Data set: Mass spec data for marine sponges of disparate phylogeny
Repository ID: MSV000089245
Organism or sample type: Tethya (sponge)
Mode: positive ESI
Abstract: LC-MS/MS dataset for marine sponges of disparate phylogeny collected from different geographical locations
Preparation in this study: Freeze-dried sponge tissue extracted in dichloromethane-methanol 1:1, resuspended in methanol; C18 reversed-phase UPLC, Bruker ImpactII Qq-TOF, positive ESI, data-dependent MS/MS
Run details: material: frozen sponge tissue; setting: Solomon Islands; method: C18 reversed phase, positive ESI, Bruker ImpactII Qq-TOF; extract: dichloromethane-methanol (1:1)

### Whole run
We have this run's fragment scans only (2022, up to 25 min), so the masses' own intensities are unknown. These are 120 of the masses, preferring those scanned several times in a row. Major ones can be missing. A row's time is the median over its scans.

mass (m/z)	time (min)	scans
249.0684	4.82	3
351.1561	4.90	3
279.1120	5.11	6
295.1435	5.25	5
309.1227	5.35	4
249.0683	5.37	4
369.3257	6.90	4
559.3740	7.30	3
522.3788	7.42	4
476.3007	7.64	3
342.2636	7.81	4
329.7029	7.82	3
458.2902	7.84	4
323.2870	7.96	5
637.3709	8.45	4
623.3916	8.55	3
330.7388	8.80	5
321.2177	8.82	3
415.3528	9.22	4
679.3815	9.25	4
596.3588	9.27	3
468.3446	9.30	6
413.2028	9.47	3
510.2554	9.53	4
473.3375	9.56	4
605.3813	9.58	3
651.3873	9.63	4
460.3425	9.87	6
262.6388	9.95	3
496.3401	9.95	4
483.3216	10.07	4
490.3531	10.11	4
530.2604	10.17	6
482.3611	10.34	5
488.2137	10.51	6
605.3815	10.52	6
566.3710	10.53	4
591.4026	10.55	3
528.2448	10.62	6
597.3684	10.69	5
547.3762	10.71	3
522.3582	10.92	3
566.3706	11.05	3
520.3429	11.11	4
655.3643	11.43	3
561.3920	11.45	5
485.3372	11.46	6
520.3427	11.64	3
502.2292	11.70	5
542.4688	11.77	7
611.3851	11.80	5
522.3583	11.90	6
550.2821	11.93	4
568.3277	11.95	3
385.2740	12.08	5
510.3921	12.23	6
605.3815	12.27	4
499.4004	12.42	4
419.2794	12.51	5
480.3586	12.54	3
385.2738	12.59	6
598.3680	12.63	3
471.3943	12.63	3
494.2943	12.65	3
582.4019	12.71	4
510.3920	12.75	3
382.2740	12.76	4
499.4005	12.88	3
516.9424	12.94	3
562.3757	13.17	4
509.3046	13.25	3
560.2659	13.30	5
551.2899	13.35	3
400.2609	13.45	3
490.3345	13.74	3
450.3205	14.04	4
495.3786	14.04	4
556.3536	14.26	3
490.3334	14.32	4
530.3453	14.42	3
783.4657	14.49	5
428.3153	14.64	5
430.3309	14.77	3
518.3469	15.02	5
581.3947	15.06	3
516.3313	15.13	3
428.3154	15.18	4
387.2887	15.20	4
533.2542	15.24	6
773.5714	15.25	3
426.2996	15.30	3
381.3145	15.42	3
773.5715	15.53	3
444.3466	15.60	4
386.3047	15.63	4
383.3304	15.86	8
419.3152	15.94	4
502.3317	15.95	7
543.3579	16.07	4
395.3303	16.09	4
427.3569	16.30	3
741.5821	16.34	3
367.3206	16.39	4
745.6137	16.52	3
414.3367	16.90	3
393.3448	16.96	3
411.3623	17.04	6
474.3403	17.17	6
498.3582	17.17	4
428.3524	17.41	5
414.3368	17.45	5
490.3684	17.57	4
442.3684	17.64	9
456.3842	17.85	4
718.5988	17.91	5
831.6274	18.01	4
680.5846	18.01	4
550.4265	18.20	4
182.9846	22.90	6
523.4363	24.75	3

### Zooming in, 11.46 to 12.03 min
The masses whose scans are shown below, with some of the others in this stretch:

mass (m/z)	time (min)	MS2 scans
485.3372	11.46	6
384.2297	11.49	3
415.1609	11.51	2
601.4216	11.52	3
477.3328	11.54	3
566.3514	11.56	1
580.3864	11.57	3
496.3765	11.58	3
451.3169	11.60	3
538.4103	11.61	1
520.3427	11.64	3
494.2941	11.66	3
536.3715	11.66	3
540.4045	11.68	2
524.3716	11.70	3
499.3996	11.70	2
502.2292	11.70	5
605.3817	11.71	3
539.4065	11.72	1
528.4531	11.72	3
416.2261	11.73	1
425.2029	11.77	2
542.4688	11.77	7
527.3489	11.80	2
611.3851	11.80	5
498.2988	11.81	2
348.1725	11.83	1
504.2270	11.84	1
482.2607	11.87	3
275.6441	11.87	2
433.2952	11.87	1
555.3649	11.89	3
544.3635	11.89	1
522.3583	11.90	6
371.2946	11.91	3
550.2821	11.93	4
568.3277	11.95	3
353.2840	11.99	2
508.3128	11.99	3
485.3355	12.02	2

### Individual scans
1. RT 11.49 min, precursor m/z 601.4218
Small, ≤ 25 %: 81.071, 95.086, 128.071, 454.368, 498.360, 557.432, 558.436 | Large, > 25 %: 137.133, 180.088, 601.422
Precursor loses CO2 to 557.432. By mass alone: 95.086 C7H11+, 81.071 C6H9+. Candidate ion formulas, none certain: C35H57N2O6+ 0.08. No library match.

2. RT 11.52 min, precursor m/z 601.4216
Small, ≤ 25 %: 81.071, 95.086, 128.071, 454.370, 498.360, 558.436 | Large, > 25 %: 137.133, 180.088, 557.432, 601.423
Precursor loses CO2 to 557.432. By mass alone: 95.086 C7H11+, 81.071 C6H9+. Candidate ion formulas, none certain: C35H57N2O6+ 0.11. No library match.

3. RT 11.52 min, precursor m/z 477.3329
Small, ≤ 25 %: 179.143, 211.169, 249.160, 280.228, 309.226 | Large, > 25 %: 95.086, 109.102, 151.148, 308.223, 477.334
Ion formula probably C30H46NaO3+. This ion alone may not settle the call. Estimated probability 0.89.
Peaks: 95.086 C7H11+ | 109.102 C8H13+ | 151.148 C11H19+ | 179.143 C12H19O+ | 211.169 C13H23O2+ | 477.334 C30H46NaO3+ (precursor)

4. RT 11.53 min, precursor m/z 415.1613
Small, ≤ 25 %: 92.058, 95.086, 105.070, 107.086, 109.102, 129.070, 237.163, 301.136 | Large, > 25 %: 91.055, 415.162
Precursor loses C12H20O10 to 91.055. By mass alone: 129.070 C10H9+, 109.102 C8H13+, 107.086 C8H11+, 105.070 C8H9+, 95.086 C7H11+, 91.055 C7H7+. No formula scored well. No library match.

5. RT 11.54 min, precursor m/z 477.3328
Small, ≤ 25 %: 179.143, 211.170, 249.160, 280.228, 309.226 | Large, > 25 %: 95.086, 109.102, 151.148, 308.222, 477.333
Ion formula probably C30H46NaO3+. This ion alone may not settle the call. Estimated probability 0.86.
Peaks: 95.086 C7H11+ | 109.102 C8H13+ | 151.148 C11H19+ | 179.143 C12H19O+ | 211.170 C13H23O2+ | 477.333 C30H46NaO3+ (precursor)

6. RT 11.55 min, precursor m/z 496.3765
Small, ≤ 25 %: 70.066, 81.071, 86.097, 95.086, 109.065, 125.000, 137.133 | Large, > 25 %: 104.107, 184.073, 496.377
Tentatively the lipid LPC O-17:0 (C25H54NO6P, [M+H]+). This scan alone may not settle the call. Estimated probability 0.58.
Peaks: 70.066 C4H8N+ | 81.071 C6H9+ | 86.097 C5H12N+ | 95.086 C7H11+ | 104.107 C5H14NO+ | 109.065 C7H9O+ | 125.000 C2H6O4P+ | 184.073 C5H15NO4P+ | 496.377 C25H55NO6P+ (precursor)

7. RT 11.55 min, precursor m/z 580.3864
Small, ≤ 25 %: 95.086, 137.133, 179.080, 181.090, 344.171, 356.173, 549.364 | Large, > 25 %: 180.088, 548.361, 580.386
Precursor loses CH4O to 548.361. By mass alone: 95.086 C7H11+. Candidate ion formulas, none certain: C32H54NO8+ 0.24. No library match.

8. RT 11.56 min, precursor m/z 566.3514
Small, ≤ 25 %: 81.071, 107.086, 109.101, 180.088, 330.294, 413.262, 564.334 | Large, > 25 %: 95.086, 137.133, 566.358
By mass alone: 109.101 C8H13+, 107.086 C8H11+, 95.086 C7H11+, 81.071 C6H9+. No formula scored well. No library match.

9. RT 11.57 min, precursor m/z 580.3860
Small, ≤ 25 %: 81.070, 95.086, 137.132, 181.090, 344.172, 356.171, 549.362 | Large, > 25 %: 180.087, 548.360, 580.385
Precursor loses CH4O to 548.360. By mass alone: 95.086 C7H11+, 81.070 C6H9+. Candidate ion formulas, none certain: C32H54NO8+ 0.49. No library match.

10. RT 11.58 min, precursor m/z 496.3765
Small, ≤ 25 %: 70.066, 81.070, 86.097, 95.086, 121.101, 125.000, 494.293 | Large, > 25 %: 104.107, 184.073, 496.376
C25H55NO6P+; most likely C25H54NO6P as [M+H]+. No structure assigned. Estimated probability 0.98. Class: Glycerophospholipids.
Peaks: 70.066 C4H8N+ | 81.070 C6H9+ | 86.097 C5H12N+ | 95.086 C7H11+ | 104.107 C5H14NO+ | 125.000 C2H6O4P+ | 184.073 C5H15NO4P+ | 496.376 C25H55NO6P+ (precursor)

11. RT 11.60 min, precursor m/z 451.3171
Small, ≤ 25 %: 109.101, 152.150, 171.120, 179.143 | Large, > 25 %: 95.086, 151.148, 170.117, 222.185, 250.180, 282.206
Ion formula probably C25H43N2O5+. Estimated probability 0.59.
Peaks: 95.086 C7H11+ | 109.101 C8H13+ | 151.148 C11H19+ | 170.117 C9H16NO2+ | 179.143 C12H19O+ | 222.185 C14H24NO+ | 250.180 C15H24NO2+ | 282.206 C16H28NO3+

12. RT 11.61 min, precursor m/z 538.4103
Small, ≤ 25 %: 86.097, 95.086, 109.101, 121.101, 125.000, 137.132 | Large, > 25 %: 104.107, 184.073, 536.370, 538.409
By mass alone: 109.101 C8H13+, 104.107 C5H14NO+, 95.086 C7H11+, 86.097 C5H12N+. No formula scored well. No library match.

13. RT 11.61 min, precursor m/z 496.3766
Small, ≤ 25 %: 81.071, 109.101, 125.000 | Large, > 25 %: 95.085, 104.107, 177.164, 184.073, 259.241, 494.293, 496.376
C25H55NO6P+; most likely C25H54NO6P as [M+H]+. No structure assigned. Estimated probability 0.98. Class: Glycerophospholipids.
Peaks: 81.071 C6H9+ | 95.085 C7H11+ | 104.107 C5H14NO+ | 109.101 C8H13+ | 125.000 C2H6O4P+ | 177.164 C13H21+ | 184.073 C5H15NO4P+ | 259.241 C19H31+ | 496.376 C25H55NO6P+ (precursor)

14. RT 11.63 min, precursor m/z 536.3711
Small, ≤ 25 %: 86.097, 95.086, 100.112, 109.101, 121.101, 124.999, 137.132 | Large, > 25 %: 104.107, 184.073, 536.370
lysophosphatidylcholine; LPC 19:1; C27H54NO7P; [M+H]+.
Peaks: 86.097 C5H12N+ | 95.086 C7H11+ | 100.112 C6H14N+ | 104.107 C5H14NO+ | 109.101 C8H13+ | 124.999 C2H6O4P+ | 184.073 C5H15NO4P+ | 536.370 C27H55NO7P+ (precursor)

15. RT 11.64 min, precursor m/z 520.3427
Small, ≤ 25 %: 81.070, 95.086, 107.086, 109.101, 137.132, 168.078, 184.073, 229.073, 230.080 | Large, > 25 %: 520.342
By mass alone: 109.101 C8H13+, 107.086 C8H11+, 95.086 C7H11+, 81.070 C6H9+. Candidate ion formulas, none certain: C33H46NO4+ 0.23. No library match.

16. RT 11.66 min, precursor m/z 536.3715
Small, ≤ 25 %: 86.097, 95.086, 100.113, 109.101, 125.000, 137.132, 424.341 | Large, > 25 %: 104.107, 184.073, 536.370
LPC 19:1, C27H54NO7P, [M+H]+; lysophosphatidylcholine by its class-specific fragments.
Peaks: 86.097 C5H12N+ | 95.086 C7H11+ | 100.113 C6H14N+ | 104.107 C5H14NO+ | 109.101 C8H13+ | 125.000 C2H6O4P+ | 184.073 C5H15NO4P+ | 424.341 C25H46NO4+ | 536.370 C27H55NO7P+ (precursor)

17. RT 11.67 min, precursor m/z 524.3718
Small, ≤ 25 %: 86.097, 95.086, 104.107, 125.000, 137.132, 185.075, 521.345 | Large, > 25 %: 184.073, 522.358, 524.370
[M+H]+ of LPC 18:0, C26H54NO7P (rule-based lipid annotation).
Peaks: 86.097 C5H12N+ | 95.086 C7H11+ | 104.107 C5H14NO+ | 125.000 C2H6O4P+ | 184.073 C5H15NO4P+ | 524.370 C26H55NO7P+ (precursor)

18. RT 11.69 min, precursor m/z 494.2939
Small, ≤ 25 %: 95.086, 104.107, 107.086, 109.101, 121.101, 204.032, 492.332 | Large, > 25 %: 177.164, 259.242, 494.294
By mass alone: 109.101 C8H13+, 107.086 C8H11+, 104.107 C5H14NO+, 95.086 C7H11+. Candidate ion formulas, none certain: C27H44NO5S+ 0.45. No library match. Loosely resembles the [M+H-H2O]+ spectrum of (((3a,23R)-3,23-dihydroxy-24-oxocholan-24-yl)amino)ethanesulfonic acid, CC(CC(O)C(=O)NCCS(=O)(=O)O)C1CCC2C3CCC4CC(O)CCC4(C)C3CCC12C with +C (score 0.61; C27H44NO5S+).

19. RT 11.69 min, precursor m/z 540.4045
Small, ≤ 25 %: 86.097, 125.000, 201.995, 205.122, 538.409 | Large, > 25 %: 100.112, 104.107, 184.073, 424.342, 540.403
Ion formula probably C27H59NO7P+. This scan alone may not settle the call. Estimated probability 0.52.
Peaks: 86.097 C5H12N+ | 100.112 C6H14N+ | 104.107 C5H14NO+ | 125.000 C2H6O4P+ | 184.073 C5H15NO4P+ | 205.122 C13H17O2+ | 424.342 C25H46NO4+ | 540.403 C27H59NO7P+ (precursor)

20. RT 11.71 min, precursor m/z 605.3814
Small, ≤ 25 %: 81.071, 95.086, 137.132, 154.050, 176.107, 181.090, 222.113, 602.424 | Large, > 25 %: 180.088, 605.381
By mass alone: 95.086 C7H11+. No formula scored well. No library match.

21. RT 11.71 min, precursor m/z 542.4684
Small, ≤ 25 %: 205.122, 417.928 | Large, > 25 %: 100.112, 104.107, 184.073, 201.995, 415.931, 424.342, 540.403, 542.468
By mass alone: 104.107 C5H14NO+, 100.112 C6H14N+. No formula scored well. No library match.

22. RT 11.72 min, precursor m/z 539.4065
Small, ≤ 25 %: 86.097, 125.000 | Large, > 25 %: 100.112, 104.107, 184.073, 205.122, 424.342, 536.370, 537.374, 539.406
By mass alone: 104.107 C5H14NO+, 100.112 C6H14N+, 86.097 C5H12N+. No formula scored well. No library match.

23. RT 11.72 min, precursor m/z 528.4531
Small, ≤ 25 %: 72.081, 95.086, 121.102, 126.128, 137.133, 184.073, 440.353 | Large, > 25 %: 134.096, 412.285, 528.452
By mass alone: 134.096 C9H12N+, 126.128 C8H16N+, 95.086 C7H11+, 72.081 C4H10N+. No formula scored well. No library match.

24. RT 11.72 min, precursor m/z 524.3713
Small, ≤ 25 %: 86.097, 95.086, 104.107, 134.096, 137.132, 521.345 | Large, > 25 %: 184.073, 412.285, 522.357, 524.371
[M+H]+ of LPC 18:0, C26H54NO7P (rule-based lipid annotation).
Peaks: 86.097 C5H12N+ | 95.086 C7H11+ | 104.107 C5H14NO+ | 134.096 C9H12N+ | 184.073 C5H15NO4P+ | 412.285 C19H43NO6P+ | 524.371 C26H55NO7P+ (precursor)

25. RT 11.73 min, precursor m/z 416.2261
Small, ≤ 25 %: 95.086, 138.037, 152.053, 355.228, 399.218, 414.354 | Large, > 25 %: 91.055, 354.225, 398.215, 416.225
C24H34NO3S+; most likely C24H33NO3S as [M+H]+. No structure assigned. Estimated probability 0.93.
Peaks: 91.055 C7H7+ | 95.086 C7H11+ | 138.037 C7H8NS+ | 152.053 C8H10NS+ | 354.225 C23H32NS+ (CH2O3 lost) | 398.215 C24H32NO2S+ (H2O lost) | 416.225 C24H34NO3S+ (precursor)

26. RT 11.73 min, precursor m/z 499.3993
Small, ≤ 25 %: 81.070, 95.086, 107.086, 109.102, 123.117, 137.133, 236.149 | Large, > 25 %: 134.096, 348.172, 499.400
By mass alone: 134.096 C9H12N+, 109.102 C8H13+, 107.086 C8H11+, 95.086 C7H11+, 81.070 C6H9+. No formula scored well. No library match.

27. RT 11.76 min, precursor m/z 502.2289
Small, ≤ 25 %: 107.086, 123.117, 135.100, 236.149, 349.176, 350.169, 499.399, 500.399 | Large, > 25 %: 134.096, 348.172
By mass alone: 134.096 C9H12N+, 107.086 C8H11+. No formula scored well. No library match.

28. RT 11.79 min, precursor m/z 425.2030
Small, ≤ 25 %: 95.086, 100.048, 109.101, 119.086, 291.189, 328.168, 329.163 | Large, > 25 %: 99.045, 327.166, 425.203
By mass alone: 95.086 C7H11+. Candidate ion formulas, none certain: C19H29N4O7+ 0.08. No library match.

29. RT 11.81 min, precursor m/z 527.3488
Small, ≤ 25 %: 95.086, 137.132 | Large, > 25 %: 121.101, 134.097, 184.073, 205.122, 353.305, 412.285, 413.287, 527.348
By mass alone: 134.097 C9H12N+, 95.086 C7H11+. Candidate ion formulas, none certain: C31H47N2O5+ 0.09. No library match.

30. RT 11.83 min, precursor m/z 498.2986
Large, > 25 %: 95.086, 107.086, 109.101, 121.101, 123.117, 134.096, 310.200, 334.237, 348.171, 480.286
Precursor loses H2O to 480.286. Candidate ion formulas, none certain: C26H45NO6P+ 0.52; C33H40NO3+ 0.36; C25H44N3O5S+ 0.08. The first would be C26H44NO6P as [M+H]+. Under C26H45NO6P+: assigned ions: 480.286 C26H43NO5P+, 334.237 C20H32NO3+, 134.096 C9H12N+, 109.101 C8H13+, 107.086 C8H11+, 95.086 C7H11+. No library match.

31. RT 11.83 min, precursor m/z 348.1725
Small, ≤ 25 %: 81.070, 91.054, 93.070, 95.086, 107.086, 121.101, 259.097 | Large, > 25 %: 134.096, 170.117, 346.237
By mass alone: 134.096 C9H12N+, 107.086 C8H11+, 95.086 C7H11+, 93.070 C7H9+, 91.054 C7H7+, 81.070 C6H9+. No formula scored well. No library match.

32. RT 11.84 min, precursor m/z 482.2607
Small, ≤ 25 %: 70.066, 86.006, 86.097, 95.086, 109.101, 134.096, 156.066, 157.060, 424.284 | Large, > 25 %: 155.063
By mass alone: 134.096 C9H12N+, 95.086 C7H11+, 86.097 C5H12N+, 70.066 C4H8N+. No formula scored well. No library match.

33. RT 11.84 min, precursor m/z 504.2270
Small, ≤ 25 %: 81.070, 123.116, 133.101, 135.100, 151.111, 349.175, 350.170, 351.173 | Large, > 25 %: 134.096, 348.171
By mass alone: 134.096 C9H12N+. No formula scored well. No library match.

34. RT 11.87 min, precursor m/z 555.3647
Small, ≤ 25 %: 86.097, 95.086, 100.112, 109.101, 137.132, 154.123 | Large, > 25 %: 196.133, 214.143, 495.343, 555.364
Precursor loses C2H4O2 to 495.343. By mass alone: 109.101 C8H13+, 100.112 C6H14N+, 95.086 C7H11+, 86.097 C5H12N+. No formula scored well. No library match.

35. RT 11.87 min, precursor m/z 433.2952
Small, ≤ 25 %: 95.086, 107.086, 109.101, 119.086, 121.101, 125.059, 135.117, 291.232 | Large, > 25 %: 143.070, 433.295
Ion formula C26H41O5+; adduct and structure open. Estimated probability 1.00.
Peaks: 95.086 C7H11+ | 107.086 C8H11+ | 109.101 C8H13+ | 119.086 C9H11+ | 125.059 C7H9O2+ | 143.070 C7H11O3+ | 291.232 C19H31O2+ | 433.295 C26H41O5+ (precursor)

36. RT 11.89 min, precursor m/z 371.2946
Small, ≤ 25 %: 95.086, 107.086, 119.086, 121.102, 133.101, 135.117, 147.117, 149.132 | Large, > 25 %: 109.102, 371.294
Ion formula C25H39O2+; adduct and structure open. Estimated probability 0.99. Class: Prenol lipids.
Peaks: 95.086 C7H11+ | 107.086 C8H11+ | 109.102 C8H13+ | 119.086 C9H11+ | 147.117 C11H15+ | 149.132 C11H17+ | 371.294 C25H39O2+ (precursor)

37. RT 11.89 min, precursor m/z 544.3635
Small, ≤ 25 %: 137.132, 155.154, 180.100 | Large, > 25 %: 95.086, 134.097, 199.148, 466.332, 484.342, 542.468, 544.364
Ion formula probably C32H50NO6+. Estimated probability 0.56.
Peaks: 95.086 C7H11+ | 134.097 C9H12N+ | 180.100 C10H14NO2+ | 199.148 C15H19+ | 466.332 C30H44NO3+ (C2H6O3 lost) | 484.342 C30H46NO4+ (C2H4O2 lost) | 544.364 C32H50NO6+ (precursor)

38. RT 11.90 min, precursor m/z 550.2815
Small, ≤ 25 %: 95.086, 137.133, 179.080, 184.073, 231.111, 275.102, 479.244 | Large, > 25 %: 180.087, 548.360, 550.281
By mass alone: 95.086 C7H11+. No formula scored well. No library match.

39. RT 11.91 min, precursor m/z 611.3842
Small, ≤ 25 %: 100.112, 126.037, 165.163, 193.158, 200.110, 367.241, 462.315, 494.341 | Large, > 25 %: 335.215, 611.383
Likely CCCC(CCC(C)C1OC(=O)C(C)NC(=O)C(C(C)CC)N(C)C(=O)C2(C)CSC(=N2)C(C)NC(=O)C1(C)C)OC or a close isomer (C31H54N4O6S, [M+H]+). Estimated probability 0.75. Class: Peptidomimetics.
Peaks: 100.112 C6H14N+ | 126.037 C6H8NS+ | 165.163 C12H21+ | 193.158 C13H21O+ | 200.110 C10H18NOS+ | 367.241 C20H35N2O2S+ | 462.315 C26H44N3O2S+ | 611.383 C31H55N4O6S+ (precursor)

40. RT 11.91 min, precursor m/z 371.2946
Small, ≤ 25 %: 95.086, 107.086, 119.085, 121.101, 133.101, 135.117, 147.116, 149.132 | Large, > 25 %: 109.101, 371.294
Ion formula C25H39O2+; adduct and structure open. Estimated probability 0.99.
Peaks: 95.086 C7H11+ | 107.086 C8H11+ | 109.101 C8H13+ | 119.085 C9H11+ | 147.116 C11H15+ | 149.132 C11H17+ | 371.294 C25H39O2+ (precursor)

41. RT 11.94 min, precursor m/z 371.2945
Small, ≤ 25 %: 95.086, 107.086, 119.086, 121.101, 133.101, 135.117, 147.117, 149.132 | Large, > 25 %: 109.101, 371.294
Ion formula C25H39O2+; adduct and structure open. Estimated probability 1.00.
Peaks: 95.086 C7H11+ | 107.086 C8H11+ | 109.101 C8H13+ | 119.086 C9H11+ | 147.117 C11H15+ | 149.132 C11H17+ | 371.294 C25H39O2+ (precursor)

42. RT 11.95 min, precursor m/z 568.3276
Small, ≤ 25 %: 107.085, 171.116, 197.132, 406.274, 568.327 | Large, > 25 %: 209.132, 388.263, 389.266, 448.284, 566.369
C33H46NO7+; most likely C33H45NO7 as [M+H]+. No structure assigned. Estimated probability 0.79.
Peaks: 107.085 C8H11+ | 171.116 C13H15+ | 197.132 C15H17+ | 209.132 C16H17+ | 388.263 C27H34NO+ | 406.274 C27H36NO2+ | 448.284 C29H38NO3+ | 568.327 C33H46NO7+ (precursor)

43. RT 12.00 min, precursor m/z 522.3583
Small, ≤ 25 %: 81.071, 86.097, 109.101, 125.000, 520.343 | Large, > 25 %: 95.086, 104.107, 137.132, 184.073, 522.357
Ion formula probably C26H53NO7P+. Estimated probability 0.79. Class: Glycerophospholipids.
Peaks: 81.071 C6H9+ | 86.097 C5H12N+ | 95.086 C7H11+ | 104.107 C5H14NO+ | 109.101 C8H13+ | 125.000 C2H6O4P+ | 184.073 C5H15NO4P+ | 522.357 C26H53NO7P+ (precursor)

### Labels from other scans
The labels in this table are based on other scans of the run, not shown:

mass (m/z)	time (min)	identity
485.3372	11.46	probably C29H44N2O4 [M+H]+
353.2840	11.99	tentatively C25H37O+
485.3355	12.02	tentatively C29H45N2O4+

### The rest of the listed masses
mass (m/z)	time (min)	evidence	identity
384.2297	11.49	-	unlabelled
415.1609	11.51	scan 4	unlabelled
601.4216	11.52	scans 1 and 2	unlabelled
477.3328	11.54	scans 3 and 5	tentatively C30H46NaO3+
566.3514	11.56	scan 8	unlabelled
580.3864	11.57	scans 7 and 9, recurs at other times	unlabelled (perhaps background, or a peak's tail)
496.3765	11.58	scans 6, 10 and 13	tentatively LPC O-17:0, C25H54NO6P [M+H]+
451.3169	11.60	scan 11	tentatively C25H43N2O5+
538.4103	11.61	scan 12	unlabelled
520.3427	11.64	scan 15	unlabelled
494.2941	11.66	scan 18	unlabelled
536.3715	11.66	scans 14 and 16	LPC 19:1, C27H54NO7P [M+H]+
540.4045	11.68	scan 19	tentatively C27H59NO7P+
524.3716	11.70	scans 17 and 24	LPC 18:0, C26H54NO7P [M+H]+
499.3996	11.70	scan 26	unlabelled
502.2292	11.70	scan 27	unlabelled
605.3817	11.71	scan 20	unlabelled
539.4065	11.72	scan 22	unlabelled
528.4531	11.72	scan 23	unlabelled
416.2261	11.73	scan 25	probably C24H33NO3S [M+H]+
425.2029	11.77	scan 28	unlabelled
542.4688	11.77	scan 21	unlabelled
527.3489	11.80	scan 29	unlabelled
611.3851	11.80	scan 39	likely CCCC(CCC(C)C1OC(=O)C(C)NC(=O)C(C(C)CC)N(C)C(=O)C2(C)CSC(=N2)C(C)NC(=O)C1(C)C)OC or an isomer, C31H54N4O6S [M+H]+
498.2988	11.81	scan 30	unlabelled
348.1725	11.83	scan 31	unlabelled
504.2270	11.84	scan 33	unlabelled
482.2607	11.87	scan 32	unlabelled
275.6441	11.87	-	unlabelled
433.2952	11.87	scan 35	C26H41O5+
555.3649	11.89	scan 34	unlabelled
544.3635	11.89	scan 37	tentatively C32H50NO6+
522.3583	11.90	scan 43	tentatively C26H53NO7P+
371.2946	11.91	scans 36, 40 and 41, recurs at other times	C25H39O2+ (perhaps background, or a peak's tail)
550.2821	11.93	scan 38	unlabelled
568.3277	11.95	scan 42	probably C33H45NO7 [M+H]+
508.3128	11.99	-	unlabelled